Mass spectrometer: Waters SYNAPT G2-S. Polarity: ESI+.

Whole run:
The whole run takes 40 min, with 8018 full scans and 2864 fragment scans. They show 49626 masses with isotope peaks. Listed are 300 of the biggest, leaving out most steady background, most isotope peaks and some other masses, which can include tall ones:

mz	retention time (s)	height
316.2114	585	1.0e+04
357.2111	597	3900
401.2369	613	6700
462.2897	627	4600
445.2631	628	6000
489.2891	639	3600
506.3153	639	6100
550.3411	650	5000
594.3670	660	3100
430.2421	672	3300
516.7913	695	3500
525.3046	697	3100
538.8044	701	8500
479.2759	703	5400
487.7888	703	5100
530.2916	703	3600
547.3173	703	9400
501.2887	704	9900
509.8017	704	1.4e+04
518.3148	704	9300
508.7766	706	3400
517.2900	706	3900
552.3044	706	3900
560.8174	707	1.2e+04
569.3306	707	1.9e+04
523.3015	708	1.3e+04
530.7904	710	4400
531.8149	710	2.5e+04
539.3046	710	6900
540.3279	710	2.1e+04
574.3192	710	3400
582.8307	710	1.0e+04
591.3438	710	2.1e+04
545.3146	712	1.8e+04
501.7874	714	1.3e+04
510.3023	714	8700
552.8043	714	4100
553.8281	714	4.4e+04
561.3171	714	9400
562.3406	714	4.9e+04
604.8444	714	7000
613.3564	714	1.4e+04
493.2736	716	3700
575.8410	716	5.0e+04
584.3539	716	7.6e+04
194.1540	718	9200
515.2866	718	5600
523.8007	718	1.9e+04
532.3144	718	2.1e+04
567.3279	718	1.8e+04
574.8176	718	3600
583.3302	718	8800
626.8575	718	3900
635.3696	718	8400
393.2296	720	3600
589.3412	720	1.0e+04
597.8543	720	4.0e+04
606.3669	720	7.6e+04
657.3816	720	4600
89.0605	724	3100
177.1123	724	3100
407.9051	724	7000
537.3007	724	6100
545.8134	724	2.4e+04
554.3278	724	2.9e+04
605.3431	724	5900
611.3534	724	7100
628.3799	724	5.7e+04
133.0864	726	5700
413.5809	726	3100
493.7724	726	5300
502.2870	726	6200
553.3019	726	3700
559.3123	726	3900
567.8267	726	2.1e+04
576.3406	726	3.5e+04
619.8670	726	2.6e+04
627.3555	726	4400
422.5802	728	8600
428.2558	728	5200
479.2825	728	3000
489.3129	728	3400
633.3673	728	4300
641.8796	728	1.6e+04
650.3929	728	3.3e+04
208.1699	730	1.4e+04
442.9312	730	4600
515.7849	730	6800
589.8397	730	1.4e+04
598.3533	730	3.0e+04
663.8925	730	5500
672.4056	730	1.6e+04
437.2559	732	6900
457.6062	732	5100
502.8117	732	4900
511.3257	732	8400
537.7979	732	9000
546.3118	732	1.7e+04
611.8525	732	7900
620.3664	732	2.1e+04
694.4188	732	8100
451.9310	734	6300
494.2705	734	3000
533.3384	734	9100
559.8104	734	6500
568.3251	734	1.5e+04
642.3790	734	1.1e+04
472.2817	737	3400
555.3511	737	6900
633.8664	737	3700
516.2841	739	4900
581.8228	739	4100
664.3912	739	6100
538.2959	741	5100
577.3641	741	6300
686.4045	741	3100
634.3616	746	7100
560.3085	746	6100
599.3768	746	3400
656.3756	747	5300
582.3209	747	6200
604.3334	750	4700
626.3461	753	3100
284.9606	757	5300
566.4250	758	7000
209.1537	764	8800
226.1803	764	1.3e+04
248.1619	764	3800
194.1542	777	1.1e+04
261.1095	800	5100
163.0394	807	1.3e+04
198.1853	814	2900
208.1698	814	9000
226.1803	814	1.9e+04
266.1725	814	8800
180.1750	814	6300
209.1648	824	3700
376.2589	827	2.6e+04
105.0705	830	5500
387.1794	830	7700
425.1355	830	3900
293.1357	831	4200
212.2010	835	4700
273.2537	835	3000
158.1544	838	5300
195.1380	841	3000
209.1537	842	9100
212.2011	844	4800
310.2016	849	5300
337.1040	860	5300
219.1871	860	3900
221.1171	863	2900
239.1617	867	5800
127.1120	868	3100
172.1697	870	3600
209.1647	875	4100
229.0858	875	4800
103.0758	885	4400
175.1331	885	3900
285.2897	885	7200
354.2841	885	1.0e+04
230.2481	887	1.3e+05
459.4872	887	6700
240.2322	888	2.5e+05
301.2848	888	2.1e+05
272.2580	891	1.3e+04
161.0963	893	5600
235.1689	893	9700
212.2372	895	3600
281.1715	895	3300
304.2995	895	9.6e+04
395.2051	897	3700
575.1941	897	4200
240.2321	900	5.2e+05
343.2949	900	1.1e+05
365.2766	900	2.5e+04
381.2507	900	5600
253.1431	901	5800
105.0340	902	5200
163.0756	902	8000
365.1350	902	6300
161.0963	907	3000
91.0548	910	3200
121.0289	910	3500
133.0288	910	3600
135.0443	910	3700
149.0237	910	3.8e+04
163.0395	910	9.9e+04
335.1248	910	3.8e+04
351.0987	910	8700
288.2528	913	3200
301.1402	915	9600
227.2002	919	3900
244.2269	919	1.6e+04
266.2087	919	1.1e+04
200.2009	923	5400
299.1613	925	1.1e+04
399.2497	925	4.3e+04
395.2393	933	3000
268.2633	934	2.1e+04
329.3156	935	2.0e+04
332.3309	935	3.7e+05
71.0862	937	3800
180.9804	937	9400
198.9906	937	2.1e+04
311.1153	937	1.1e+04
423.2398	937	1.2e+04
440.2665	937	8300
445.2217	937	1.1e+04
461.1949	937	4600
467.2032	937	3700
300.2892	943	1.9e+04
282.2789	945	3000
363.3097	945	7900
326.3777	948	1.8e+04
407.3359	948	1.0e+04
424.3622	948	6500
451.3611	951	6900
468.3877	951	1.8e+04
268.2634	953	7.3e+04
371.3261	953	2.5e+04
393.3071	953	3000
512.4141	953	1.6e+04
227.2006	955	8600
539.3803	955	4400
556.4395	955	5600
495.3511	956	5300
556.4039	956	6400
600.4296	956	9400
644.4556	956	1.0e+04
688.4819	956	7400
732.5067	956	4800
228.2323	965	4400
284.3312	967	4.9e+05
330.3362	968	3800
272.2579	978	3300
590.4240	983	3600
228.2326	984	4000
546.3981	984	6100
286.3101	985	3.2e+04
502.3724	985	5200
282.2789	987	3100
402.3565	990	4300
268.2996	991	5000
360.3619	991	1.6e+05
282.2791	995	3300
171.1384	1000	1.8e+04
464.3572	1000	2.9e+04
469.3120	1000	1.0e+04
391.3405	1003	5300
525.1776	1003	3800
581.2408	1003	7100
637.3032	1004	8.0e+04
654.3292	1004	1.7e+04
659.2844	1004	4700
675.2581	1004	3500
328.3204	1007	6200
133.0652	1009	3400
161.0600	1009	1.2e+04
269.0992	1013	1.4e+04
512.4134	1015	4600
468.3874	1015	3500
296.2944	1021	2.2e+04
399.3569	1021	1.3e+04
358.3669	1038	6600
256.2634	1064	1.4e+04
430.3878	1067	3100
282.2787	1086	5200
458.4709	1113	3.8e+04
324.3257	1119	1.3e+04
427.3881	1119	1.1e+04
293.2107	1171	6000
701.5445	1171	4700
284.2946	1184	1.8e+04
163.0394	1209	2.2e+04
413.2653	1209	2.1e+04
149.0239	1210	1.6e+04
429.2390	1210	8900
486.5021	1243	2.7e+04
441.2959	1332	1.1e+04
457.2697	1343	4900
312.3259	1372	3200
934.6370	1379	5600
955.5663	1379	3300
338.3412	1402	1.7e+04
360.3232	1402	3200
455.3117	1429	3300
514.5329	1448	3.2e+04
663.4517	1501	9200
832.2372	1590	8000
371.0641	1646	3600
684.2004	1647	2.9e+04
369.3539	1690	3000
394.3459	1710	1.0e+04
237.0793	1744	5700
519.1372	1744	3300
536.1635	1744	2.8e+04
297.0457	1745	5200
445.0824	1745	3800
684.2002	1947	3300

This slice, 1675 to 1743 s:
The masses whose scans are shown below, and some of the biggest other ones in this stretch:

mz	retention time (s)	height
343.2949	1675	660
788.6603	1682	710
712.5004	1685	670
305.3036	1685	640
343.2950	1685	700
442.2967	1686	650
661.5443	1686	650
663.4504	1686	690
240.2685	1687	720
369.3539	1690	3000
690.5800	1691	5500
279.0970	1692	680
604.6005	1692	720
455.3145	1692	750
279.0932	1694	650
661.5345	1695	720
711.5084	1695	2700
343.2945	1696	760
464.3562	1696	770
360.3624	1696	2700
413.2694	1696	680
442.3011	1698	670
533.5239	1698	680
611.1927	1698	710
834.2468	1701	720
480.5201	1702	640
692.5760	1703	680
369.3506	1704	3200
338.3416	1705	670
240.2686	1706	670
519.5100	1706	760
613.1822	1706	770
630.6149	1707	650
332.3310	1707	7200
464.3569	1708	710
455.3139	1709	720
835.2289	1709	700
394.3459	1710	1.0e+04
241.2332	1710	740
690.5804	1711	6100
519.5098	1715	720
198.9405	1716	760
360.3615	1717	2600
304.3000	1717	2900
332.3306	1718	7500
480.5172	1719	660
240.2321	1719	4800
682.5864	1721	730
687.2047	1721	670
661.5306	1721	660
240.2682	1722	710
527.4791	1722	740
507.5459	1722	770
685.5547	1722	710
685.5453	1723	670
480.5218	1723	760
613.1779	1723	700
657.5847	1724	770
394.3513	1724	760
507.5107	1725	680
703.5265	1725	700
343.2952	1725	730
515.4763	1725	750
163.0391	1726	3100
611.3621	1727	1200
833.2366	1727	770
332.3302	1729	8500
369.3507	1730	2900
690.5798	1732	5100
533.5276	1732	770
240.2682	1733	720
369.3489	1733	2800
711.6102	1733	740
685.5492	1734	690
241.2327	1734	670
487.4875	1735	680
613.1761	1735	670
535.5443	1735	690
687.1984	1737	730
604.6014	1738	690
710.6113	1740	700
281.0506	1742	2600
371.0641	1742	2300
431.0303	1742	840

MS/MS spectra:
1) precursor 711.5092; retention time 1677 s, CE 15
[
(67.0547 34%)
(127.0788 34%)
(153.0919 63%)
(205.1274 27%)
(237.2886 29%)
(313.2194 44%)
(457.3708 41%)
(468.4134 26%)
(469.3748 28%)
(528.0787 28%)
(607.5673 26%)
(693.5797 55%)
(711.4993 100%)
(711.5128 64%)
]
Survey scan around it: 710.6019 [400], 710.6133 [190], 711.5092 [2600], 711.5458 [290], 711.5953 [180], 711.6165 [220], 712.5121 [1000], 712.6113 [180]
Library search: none. No confident formula. Fragments with one fitting formula: 67.0547 C5H7+.

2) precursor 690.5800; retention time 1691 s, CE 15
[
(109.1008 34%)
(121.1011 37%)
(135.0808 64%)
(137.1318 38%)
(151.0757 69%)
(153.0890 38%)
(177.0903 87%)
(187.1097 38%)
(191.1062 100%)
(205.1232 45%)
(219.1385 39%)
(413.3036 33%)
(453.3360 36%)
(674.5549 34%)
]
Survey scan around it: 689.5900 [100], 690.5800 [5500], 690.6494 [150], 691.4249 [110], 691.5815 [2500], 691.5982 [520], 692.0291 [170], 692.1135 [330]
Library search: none. No confident formula.

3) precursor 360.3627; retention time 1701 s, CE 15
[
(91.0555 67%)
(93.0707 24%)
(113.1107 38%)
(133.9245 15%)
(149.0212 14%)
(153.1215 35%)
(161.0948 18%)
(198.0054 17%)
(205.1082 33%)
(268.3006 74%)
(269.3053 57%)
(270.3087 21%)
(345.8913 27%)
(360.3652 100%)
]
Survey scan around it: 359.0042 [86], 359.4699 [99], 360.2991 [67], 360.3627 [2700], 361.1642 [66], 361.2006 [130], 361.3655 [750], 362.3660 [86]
[M]+ of C25H46N; a weak lead is Cetalkonium, CCCCCCCCCCCCCCCC[N+](C)(C)Cc1ccccc1 or something close to it.

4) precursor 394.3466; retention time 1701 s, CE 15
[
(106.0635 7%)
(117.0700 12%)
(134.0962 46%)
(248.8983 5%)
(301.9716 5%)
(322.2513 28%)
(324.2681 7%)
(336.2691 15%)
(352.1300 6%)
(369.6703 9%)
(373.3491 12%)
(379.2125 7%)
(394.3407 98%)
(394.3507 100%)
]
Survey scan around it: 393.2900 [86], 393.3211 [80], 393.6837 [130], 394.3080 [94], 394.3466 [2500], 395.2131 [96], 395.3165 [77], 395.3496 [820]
[M+H]+ of C28H43N; a weak lead is DODPA, CC(C)(C)CC(C)(C)c1ccc(Nc2ccc(C(C)(C)CC(C)(C)C)cc2)cc1 or something close to it. (p = 0.57). Class: Benzene and substituted derivatives.
Peak formulas, by exact mass: 106.0635 C7H8N+ | 117.0700 C9H9+ | 134.0962 C9H12N+ | 322.2513 C23H32N+ loss of C5H12 | 324.2681 C23H34N+ loss of C5H10 | 336.2691 C24H34N+ loss of C4H10 | 394.3407 C28H44N+ precursor
Possible structures for C28H43N [M+H]+ (probability): DODPA, CC(C)(C)CC(C)(C)c1ccc(Nc2ccc(C(C)(C)CC(C)(C)C)cc2)cc1 (43%) | CCC(C)CC(C)(C)c1ccc(Nc2ccc(C(C)(C)CC(C)(C)C)cc2)cc1 (6%) | something else (51%)

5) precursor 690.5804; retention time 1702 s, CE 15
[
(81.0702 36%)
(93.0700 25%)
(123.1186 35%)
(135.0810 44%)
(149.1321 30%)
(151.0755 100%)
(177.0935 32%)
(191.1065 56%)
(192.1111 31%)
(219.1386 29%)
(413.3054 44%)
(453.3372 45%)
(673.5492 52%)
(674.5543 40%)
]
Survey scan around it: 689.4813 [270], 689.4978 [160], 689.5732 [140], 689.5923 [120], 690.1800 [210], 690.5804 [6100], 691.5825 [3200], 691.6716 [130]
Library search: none. No confident formula. Neutral losses: NH3 to 673.5492. Fragments with one fitting formula: 93.0700 C7H9+, 81.0702 C6H9+.

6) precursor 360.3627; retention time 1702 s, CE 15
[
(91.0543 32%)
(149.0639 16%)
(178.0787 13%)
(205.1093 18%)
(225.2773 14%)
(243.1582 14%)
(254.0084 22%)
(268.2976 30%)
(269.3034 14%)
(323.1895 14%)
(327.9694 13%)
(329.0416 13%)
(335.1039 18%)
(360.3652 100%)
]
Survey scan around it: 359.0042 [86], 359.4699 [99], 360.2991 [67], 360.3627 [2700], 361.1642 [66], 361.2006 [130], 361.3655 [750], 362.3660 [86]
[M]+ of C25H46N; a weak lead is Cetalkonium, CCCCCCCCCCCCCCCC[N+](C)(C)Cc1ccccc1 or something close to it.

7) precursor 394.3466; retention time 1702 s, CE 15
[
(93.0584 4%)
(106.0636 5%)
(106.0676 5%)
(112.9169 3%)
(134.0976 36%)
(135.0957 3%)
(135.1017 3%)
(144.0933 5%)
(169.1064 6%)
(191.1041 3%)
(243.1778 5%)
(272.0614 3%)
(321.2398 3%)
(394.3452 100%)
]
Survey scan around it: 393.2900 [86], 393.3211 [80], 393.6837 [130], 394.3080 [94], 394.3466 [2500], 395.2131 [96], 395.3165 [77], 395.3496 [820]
[M+H]+ of C28H43N; best candidate, uncertain: DODPA, CC(C)(C)CC(C)(C)c1ccc(Nc2ccc(C(C)(C)CC(C)(C)C)cc2)cc1. (p = 0.54).
Peak formulas, by exact mass: 106.0636 C7H8N+ | 134.0976 C9H12N+ | 394.3452 C28H44N+ precursor
Possible structures for C28H43N [M+H]+ (probability): DODPA, CC(C)(C)CC(C)(C)c1ccc(Nc2ccc(C(C)(C)CC(C)(C)C)cc2)cc1 (54%) | something else (46%)

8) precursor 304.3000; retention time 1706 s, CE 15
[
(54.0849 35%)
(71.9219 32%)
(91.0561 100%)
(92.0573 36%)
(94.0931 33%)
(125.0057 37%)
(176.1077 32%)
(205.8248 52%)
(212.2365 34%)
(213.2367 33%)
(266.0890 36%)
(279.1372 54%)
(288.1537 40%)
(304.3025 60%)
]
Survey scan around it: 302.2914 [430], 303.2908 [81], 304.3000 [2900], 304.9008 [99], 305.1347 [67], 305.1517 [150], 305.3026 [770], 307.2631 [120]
The ion is C21H38N+. A better scan would help confirm this. Some main peaks are unassigned, so the spectrum may be mixed.

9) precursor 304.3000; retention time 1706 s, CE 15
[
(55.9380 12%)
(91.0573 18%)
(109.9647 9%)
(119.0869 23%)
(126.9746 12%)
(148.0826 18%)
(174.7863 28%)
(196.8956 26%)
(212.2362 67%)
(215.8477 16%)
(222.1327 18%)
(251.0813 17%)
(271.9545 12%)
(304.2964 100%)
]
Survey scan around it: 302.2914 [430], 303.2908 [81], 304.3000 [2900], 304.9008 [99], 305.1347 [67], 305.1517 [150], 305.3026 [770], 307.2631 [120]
[M]+ of C21H38N; a weak lead is Benzododecinium, CCCCCCCCCCCC[N+](C)(C)Cc1ccccc1 or something close to it.

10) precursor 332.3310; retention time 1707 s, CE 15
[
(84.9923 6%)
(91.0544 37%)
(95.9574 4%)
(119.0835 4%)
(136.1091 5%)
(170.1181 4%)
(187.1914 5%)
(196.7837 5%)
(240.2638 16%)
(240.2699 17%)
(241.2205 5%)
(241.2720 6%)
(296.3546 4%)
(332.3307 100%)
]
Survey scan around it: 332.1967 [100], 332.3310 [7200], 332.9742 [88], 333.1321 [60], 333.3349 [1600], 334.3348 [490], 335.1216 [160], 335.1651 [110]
[M]+ of C23H42N; a weak lead is Benzyl-dimethyl-tetradecylammonium, CCCCCCCCCCCCCC[N+](C)(C)Cc1ccccc1 or something close to it.

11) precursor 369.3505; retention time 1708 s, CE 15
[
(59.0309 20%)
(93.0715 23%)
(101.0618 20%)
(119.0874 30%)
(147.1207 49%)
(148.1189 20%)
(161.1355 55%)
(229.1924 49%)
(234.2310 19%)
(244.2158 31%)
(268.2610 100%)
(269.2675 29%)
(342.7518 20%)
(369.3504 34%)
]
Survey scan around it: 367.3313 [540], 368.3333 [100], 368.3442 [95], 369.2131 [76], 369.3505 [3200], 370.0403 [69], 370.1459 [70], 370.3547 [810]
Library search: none. No confident formula.

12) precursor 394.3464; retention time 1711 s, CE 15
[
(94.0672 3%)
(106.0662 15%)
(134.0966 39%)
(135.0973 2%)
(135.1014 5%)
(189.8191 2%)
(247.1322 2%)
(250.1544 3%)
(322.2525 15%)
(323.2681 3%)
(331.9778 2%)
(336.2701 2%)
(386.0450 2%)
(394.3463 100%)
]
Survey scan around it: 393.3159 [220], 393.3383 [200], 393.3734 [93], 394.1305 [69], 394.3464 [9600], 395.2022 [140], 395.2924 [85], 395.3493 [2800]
C28H44N+; most likely C28H43N as [M+H]+. No structure assigned. (p = 0.88). Class: Benzene and substituted derivatives.
Peak formulas, by exact mass: 106.0662 C7H8N+ | 134.0966 C9H12N+ | 322.2525 C23H32N+ loss of C5H12 | 336.2701 C24H34N+ loss of C4H10 | 394.3463 C28H44N+ precursor

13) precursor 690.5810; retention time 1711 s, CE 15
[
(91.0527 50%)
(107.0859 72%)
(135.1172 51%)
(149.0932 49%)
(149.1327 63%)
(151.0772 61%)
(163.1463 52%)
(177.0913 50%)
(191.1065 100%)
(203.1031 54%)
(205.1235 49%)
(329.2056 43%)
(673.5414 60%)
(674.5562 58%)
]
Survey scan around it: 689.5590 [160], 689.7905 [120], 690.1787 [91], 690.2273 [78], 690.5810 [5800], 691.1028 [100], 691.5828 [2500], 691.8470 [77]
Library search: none. No confident formula. Fragments with one fitting formula: 149.1327 C11H17+, 135.1172 C10H15+, 107.0859 C8H11+.

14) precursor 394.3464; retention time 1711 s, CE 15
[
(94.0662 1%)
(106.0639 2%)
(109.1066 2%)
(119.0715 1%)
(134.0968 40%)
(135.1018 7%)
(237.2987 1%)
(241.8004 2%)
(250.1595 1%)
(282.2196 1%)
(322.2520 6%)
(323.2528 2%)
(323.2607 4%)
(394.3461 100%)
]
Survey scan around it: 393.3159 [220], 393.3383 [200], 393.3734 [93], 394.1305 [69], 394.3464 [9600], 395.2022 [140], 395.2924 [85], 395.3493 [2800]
[M+H]+ of C28H43N; best candidate, uncertain: DODPA, CC(C)(C)CC(C)(C)c1ccc(Nc2ccc(C(C)(C)CC(C)(C)C)cc2)cc1. (p = 0.66). Class: Benzene and substituted derivatives.
Peak formulas, by exact mass: 106.0639 C7H8N+ | 134.0968 C9H12N+ | 322.2520 C23H32N+ loss of C5H12 | 394.3461 C28H44N+ precursor
Possible structures for C28H43N [M+H]+ (probability): DODPA, CC(C)(C)CC(C)(C)c1ccc(Nc2ccc(C(C)(C)CC(C)(C)C)cc2)cc1 (66%) | CCCCCC(C)(C)c1ccc(Nc2ccc(C(C)(C)CCCCC)cc2)cc1 (12%) | CCC(C)(C)C(C)(C)c1ccc(Nc2ccc(C(C)(C)C(C)(C)CC)cc2)cc1 (4%) | something else (18%)

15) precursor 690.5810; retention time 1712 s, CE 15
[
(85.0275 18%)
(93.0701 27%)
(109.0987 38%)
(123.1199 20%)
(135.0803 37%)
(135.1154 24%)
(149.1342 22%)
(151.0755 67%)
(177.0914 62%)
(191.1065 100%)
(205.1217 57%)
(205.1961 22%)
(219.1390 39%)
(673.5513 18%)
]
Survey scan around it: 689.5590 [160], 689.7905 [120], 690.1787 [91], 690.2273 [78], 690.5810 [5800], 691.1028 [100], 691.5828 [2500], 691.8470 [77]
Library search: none. No confident formula. Neutral losses: NH3 to 673.5513. Fragments with one fitting formula: 93.0701 C7H9+.

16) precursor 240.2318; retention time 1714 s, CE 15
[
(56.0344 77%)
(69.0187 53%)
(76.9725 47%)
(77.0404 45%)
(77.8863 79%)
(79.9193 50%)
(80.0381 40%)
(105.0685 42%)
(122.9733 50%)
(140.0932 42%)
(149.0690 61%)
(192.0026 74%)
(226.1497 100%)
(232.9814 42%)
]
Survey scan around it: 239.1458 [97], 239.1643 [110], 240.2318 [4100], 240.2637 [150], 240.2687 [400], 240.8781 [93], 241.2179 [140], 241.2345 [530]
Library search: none. No confident formula.

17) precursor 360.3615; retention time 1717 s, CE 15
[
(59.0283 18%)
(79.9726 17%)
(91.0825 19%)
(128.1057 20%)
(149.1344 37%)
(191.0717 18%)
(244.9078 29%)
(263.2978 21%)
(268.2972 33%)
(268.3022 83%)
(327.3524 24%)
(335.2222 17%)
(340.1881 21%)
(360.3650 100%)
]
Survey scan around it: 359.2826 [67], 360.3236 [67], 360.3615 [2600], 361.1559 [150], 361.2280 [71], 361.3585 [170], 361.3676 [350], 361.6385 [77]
Ion formula probably C25H46N+. The call may need more than this one scan. Some main peaks are unassigned, so the spectrum may be mixed.

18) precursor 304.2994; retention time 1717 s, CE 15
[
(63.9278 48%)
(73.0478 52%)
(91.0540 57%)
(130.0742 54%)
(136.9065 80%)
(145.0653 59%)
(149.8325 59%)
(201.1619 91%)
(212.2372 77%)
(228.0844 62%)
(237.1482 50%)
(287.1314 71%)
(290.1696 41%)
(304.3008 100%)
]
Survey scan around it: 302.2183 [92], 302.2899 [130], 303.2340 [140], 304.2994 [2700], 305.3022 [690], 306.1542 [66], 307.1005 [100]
Ion formula probably C21H38N+. Some main peaks are unassigned, so the spectrum may be mixed.

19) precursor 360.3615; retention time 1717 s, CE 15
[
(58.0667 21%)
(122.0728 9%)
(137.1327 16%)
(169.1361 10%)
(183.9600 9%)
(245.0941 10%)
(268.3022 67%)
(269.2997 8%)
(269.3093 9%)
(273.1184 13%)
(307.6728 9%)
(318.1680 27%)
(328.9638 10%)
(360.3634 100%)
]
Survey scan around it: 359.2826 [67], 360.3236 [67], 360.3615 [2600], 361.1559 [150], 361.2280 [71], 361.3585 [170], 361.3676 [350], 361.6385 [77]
Ion formula probably C25H46N+.

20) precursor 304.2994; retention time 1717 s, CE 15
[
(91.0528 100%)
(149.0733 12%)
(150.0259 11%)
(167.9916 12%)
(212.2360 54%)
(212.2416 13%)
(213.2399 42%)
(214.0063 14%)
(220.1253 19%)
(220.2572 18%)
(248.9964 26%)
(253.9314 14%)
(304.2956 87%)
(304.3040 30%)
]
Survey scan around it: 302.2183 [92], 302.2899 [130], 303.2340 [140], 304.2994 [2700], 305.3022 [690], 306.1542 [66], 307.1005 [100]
Likely Benzododecinium, CCCCCCCCCCCC[N+](C)(C)Cc1ccccc1 or a close isomer (C21H38N, [M]+).

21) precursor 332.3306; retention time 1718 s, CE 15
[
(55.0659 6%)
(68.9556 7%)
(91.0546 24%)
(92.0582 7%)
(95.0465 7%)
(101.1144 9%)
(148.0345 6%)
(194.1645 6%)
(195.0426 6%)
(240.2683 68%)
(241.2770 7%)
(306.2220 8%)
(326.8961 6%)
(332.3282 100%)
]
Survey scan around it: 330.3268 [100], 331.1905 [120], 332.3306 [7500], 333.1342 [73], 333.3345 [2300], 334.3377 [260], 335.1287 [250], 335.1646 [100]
[M]+ of C23H42N; a weak lead is Benzyl-dimethyl-tetradecylammonium, CCCCCCCCCCCCCC[N+](C)(C)Cc1ccccc1 or something close to it. (p = 0.57). Class: Benzene and substituted derivatives.
Peak formulas, by exact mass: 91.0546 C7H7+ | 240.2683 C16H34N+ loss of C7H8 | 332.3282 C23H42N+ precursor

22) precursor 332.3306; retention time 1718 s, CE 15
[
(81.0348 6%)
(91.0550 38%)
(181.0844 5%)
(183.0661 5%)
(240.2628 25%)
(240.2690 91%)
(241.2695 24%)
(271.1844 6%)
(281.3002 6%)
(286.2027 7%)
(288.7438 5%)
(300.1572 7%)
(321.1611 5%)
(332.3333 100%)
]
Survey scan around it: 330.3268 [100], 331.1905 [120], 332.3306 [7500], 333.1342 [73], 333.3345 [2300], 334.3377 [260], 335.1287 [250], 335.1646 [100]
[M]+ of C23H42N; a weak lead is Benzyl-dimethyl-tetradecylammonium, CCCCCCCCCCCCCC[N+](C)(C)Cc1ccccc1 or something close to it. (p = 0.67). Class: Benzene and substituted derivatives.
Peak formulas, by exact mass: 91.0550 C7H7+ | 240.2690 C16H34N+ loss of C7H8 | 332.3333 C23H42N+ precursor
Possible structures (probability): Benzyl-dimethyl-tetradecylammonium, CCCCCCCCCCCCCC[N+](C)(C)Cc1ccccc1 as [M]+ (44%) | N-benzylhexadecan-1-amine, CCCCCCCCCCCCCCCCNCc1ccccc1 as [M+H]+ (7%) | Piptamine(antibiotic), CCCCCCCCCCCCCCCN(C)Cc1ccccc1 as [M+H]+ (6%) | something else (43%)

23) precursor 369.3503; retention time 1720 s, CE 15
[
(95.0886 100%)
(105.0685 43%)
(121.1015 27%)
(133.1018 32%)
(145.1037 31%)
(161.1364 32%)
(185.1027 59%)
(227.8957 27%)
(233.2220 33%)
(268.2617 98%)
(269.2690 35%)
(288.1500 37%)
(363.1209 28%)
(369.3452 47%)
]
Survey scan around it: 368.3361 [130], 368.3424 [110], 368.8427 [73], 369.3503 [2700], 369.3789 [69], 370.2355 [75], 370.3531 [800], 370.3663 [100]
Ion formula probably C27H45+. The call may need more than this one scan. Some main peaks are unassigned, so the spectrum may be mixed.

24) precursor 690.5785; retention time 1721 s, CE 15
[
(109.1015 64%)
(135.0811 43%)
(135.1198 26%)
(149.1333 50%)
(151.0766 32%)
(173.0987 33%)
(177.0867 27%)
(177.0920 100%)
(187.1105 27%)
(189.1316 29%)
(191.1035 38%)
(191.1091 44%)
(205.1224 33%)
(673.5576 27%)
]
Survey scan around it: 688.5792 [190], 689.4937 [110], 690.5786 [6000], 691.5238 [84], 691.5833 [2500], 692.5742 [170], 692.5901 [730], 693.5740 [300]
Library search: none. No confident formula. Fragments with one fitting formula: 149.1333 C11H17+, 109.1015 C8H13+.

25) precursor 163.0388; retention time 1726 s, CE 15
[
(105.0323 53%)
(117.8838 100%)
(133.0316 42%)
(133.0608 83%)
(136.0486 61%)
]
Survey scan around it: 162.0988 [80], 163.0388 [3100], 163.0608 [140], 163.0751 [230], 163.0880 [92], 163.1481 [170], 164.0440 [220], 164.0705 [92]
The ion is C9H7O3+. A better scan would help confirm this. Some main peaks are unassigned, so the spectrum may be mixed.

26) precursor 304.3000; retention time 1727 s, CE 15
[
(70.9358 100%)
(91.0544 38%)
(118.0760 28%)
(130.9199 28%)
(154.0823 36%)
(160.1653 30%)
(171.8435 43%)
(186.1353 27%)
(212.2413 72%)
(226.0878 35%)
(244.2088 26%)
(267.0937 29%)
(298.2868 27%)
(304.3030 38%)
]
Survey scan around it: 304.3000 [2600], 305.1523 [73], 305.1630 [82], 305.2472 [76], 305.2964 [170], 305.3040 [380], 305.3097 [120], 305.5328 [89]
The ion is C21H38N+. A better scan would help confirm this. Some main peaks are unassigned, so the spectrum may be mixed.

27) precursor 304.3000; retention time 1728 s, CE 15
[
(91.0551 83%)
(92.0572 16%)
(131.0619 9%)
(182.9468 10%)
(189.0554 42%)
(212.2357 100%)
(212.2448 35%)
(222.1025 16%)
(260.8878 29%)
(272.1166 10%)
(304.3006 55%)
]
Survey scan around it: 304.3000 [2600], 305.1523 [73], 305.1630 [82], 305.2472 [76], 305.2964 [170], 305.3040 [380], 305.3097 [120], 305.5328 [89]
Likely Benzododecinium, CCCCCCCCCCCC[N+](C)(C)Cc1ccccc1 or a close isomer (C21H38N, [M]+). (p = 0.72). Class: Benzene and substituted derivatives. A better scan would help confirm this.
Peak formulas, by exact mass: 91.0551 C7H7+ | 212.2357 C14H30N+ loss of C7H8 | 304.3006 C21H38N+ precursor
Possible structures for C21H38N [M]+ (probability): Benzododecinium, CCCCCCCCCCCC[N+](C)(C)Cc1ccccc1 (36%) | something else (64%)

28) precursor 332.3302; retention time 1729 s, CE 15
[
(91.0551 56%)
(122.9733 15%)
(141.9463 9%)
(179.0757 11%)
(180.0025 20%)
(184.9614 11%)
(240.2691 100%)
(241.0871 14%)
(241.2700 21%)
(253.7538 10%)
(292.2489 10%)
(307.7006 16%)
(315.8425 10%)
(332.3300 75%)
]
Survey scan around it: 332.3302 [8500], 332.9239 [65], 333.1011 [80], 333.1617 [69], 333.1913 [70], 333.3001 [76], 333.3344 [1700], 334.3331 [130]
[M]+ of C23H42N; a weak lead is Benzyl-dimethyl-tetradecylammonium, CCCCCCCCCCCCCC[N+](C)(C)Cc1ccccc1 or something close to it. (p = 0.62). Class: Benzene and substituted derivatives.
Peak formulas, by exact mass: 91.0551 C7H7+ | 240.2691 C16H34N+ loss of C7H8 | 332.3300 C23H42N+ precursor

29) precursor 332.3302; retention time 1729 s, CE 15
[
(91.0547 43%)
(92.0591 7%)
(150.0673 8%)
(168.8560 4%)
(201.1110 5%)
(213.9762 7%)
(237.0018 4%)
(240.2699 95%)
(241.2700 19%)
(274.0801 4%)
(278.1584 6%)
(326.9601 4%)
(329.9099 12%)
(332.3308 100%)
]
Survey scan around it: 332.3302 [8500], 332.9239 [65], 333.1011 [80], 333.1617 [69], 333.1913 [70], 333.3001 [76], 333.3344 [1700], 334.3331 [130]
[M]+ of C23H42N; a weak lead is Benzyl-dimethyl-tetradecylammonium, CCCCCCCCCCCCCC[N+](C)(C)Cc1ccccc1 or something close to it. (p = 0.58). Class: Benzene and substituted derivatives. A better scan would help confirm this.
Peak formulas, by exact mass: 91.0547 C7H7+ | 240.2699 C16H34N+ loss of C7H8 | 332.3308 C23H42N+ precursor

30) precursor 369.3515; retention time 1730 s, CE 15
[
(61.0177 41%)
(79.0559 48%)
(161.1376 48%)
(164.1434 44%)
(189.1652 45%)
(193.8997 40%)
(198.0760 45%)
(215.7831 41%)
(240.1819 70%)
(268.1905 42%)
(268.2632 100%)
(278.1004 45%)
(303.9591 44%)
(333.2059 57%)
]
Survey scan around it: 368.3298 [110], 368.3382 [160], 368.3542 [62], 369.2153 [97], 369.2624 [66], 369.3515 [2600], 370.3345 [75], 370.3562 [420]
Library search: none. No confident formula. Fragments with one fitting formula: 164.1434 C11H18N+.

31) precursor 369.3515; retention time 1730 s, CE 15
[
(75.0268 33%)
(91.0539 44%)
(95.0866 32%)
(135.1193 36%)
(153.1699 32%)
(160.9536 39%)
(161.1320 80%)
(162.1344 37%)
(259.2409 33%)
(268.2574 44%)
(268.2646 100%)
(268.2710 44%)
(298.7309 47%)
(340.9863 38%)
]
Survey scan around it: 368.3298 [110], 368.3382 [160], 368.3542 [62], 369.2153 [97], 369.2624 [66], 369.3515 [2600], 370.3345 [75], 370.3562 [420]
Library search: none. No confident formula. Fragments with one fitting formula: 95.0866 C7H11+.

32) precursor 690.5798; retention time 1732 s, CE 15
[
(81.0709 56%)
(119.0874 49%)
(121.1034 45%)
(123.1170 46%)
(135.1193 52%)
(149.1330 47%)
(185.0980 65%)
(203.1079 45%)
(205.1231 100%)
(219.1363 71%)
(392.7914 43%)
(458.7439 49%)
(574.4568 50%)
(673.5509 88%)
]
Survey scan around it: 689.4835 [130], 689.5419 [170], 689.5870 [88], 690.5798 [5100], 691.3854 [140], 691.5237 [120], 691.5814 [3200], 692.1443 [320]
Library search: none. No confident formula. Neutral losses: NH3 to 673.5509. Fragments with one fitting formula: 149.1330 C11H17+, 123.1170 C9H15+, 81.0709 C6H9+.

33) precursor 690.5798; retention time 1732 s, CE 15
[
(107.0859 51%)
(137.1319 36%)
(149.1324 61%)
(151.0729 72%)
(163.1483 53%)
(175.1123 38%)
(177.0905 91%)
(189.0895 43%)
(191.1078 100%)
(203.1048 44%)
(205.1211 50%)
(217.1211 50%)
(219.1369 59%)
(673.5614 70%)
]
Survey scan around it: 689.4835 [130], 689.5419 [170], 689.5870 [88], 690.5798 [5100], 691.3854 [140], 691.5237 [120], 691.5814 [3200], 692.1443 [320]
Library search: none. Formula candidates: C39H80NO8+ 0.26. Fragments with one fitting formula: 163.1483 C12H19+, 149.1324 C11H17+, 107.0859 C8H11+.

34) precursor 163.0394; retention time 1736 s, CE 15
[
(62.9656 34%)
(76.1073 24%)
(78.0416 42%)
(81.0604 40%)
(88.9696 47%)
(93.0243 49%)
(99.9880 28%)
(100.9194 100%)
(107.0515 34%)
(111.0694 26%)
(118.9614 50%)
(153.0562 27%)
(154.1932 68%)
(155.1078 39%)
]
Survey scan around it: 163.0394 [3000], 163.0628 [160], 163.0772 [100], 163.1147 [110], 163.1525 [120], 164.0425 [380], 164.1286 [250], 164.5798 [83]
The ion is C9H7O3+. A better scan would help confirm this. Some main peaks are unassigned, so the spectrum may be mixed.

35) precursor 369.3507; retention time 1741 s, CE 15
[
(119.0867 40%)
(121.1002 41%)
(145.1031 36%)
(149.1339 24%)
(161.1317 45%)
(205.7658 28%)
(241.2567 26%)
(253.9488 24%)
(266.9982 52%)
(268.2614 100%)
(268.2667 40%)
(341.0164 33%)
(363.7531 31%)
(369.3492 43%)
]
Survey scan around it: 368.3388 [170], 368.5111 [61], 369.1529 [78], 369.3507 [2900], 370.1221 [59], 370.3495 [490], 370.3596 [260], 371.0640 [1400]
Ion formula probably C27H45+. The call may need more than this one scan. Some main peaks are unassigned, so the spectrum may be mixed.

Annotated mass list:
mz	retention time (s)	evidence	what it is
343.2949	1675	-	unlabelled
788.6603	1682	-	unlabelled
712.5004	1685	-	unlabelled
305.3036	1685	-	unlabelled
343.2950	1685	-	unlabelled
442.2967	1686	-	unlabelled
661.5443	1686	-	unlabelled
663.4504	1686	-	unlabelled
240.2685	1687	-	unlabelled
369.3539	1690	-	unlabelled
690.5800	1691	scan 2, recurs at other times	unlabelled (perhaps background, or a peak's tail)
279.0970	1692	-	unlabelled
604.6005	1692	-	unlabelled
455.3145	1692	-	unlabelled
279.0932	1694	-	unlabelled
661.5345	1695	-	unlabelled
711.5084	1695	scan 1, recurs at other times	unlabelled (perhaps background, or a peak's tail)
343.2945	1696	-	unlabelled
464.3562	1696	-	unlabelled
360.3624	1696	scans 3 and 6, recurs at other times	tentatively Cetalkonium or an isomer, C25H46N [M]+, usually a lab contaminant (perhaps background, or a peak's tail)
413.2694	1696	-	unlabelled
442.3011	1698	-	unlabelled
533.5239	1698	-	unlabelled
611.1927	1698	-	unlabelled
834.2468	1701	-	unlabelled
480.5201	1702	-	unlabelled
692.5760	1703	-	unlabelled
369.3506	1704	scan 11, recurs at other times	unlabelled (perhaps background, or a peak's tail)
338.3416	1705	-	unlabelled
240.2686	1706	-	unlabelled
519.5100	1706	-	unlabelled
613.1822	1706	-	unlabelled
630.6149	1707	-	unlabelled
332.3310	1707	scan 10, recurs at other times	tentatively Benzyl-dimethyl-tetradecylammonium or an isomer, C23H42N [M]+, usually a lab contaminant (perhaps background, or a peak's tail)
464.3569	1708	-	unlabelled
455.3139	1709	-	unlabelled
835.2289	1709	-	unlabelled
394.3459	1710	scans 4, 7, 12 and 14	tentatively DODPA or an isomer, C28H43N [M+H]+, usually a lab contaminant
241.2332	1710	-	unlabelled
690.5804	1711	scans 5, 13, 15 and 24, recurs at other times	unlabelled (perhaps background, or a peak's tail)
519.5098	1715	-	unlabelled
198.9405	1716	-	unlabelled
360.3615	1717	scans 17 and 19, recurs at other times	tentatively C25H46N+ (the spectrum may be mixed) (perhaps background, or a peak's tail)
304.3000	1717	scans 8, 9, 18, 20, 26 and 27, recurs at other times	likely Benzododecinium or an isomer, C21H38N [M]+, usually a lab contaminant (perhaps background, or a peak's tail)
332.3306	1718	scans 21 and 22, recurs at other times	tentatively Benzyl-dimethyl-tetradecylammonium or an isomer, C23H42N [M]+, usually a lab contaminant (perhaps background, or a peak's tail)
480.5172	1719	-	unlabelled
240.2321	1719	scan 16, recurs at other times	unlabelled (perhaps background, or a peak's tail)
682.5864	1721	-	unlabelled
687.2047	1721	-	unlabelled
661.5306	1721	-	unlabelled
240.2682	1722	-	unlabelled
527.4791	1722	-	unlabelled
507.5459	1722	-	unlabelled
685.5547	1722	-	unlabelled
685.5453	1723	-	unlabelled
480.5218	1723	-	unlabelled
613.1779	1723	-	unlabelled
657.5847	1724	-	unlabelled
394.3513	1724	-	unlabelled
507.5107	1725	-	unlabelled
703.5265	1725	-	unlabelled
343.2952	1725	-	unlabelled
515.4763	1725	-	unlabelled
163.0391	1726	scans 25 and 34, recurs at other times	probably C9H7O3+ (the spectrum may be mixed) (perhaps background, or a peak's tail)
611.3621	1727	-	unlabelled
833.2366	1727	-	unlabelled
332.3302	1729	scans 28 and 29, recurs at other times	tentatively Benzyl-dimethyl-tetradecylammonium or an isomer, C23H42N [M]+, usually a lab contaminant (perhaps background, or a peak's tail)
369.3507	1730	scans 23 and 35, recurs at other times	tentatively C27H45+ (the spectrum may be mixed) (perhaps background, or a peak's tail)
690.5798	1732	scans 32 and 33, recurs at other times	unlabelled (perhaps background, or a peak's tail)
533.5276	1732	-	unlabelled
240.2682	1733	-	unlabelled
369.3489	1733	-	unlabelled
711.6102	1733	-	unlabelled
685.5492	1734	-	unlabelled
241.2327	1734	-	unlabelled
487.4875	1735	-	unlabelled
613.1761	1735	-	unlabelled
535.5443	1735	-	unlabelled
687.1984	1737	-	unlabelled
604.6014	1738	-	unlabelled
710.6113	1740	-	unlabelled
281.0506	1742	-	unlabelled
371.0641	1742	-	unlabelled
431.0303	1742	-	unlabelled